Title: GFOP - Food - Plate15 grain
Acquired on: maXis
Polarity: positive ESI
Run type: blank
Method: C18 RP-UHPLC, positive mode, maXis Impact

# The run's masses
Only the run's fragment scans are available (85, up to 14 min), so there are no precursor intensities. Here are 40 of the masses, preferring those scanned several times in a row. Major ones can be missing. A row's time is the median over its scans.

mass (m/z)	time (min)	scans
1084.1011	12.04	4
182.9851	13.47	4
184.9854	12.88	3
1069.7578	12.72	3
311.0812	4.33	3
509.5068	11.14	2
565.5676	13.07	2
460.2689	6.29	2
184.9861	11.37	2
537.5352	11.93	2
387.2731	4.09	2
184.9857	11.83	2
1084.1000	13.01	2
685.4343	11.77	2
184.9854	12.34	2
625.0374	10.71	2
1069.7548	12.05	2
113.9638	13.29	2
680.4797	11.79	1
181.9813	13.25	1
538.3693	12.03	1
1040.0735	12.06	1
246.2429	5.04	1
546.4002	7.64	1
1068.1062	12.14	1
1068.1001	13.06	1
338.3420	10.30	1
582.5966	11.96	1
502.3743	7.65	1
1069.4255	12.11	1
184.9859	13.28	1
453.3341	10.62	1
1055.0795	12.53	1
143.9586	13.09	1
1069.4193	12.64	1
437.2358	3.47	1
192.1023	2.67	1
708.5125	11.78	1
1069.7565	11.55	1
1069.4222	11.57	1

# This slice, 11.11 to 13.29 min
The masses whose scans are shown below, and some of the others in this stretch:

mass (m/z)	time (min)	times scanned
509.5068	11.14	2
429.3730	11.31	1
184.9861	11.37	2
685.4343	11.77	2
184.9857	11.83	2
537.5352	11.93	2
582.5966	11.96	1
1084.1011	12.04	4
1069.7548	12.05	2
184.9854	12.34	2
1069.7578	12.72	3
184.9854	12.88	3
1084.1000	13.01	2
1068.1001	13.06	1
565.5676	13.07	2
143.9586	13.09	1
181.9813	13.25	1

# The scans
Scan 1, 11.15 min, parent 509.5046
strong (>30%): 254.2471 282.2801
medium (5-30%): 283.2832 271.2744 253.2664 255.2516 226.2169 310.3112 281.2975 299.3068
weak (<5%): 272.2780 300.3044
[M+H]+ of C32H64N2O2; a weak lead is N-[2-(tetradecanoylamino)ethyl]hexadecanamide, CCCCCCCCCCCCCCCC(=O)NCCNC(=O)CCCCCCCCCCCCC or something close to it. Class: Fatty Acyls.

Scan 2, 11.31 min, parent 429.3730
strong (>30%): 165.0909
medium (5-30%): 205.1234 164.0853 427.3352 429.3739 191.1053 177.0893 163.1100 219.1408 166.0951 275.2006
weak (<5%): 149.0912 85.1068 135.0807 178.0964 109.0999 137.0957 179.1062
Best ion formula, uncertain: C29H49O2+. This scan alone may not settle the call.

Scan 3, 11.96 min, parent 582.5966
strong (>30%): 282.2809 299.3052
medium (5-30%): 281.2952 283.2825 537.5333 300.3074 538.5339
Peaks explained: 537.5333 C34H69N2O2+, 299.3052 C18H39N2O+, 281.2952 C18H37N2+. Best ion formula, uncertain: C36H76N3O2+.

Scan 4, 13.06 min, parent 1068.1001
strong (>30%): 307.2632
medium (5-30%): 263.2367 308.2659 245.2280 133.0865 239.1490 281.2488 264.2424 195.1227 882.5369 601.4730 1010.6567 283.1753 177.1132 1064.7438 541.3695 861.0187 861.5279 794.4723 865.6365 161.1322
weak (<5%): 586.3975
Fragments with one fitting formula: 161.1322 C12H17+, 133.0865 C6H13O3+. No confident formula. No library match.

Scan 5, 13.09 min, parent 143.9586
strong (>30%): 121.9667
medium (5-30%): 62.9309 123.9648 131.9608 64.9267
Reads as inorganic or metal-containing ion.

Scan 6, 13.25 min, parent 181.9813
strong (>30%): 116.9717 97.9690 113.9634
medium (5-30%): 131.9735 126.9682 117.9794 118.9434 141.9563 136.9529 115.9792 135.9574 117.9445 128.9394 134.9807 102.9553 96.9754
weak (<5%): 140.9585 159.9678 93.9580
Reads as inorganic or metal-containing ion.

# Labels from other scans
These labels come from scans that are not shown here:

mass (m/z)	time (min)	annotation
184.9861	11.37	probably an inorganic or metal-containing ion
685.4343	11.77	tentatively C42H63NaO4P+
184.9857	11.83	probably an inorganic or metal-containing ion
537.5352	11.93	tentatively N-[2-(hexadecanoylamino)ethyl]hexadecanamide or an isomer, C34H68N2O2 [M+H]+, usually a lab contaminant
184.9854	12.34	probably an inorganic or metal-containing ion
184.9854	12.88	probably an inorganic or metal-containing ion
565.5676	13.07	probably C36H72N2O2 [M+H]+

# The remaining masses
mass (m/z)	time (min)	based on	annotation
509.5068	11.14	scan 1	tentatively N-[2-(tetradecanoylamino)ethyl]hexadecanamide or an isomer, C32H64N2O2 [M+H]+, usually a lab contaminant
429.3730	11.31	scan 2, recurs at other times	tentatively C29H49O2+ (perhaps background, or a peak's tail)
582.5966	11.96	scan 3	tentatively C36H76N3O2+
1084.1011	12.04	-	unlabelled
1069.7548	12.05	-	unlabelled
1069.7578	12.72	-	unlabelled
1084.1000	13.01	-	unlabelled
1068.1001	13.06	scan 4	unlabelled
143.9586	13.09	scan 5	probably an inorganic or metal-containing ion
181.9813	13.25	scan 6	probably an inorganic or metal-containing ion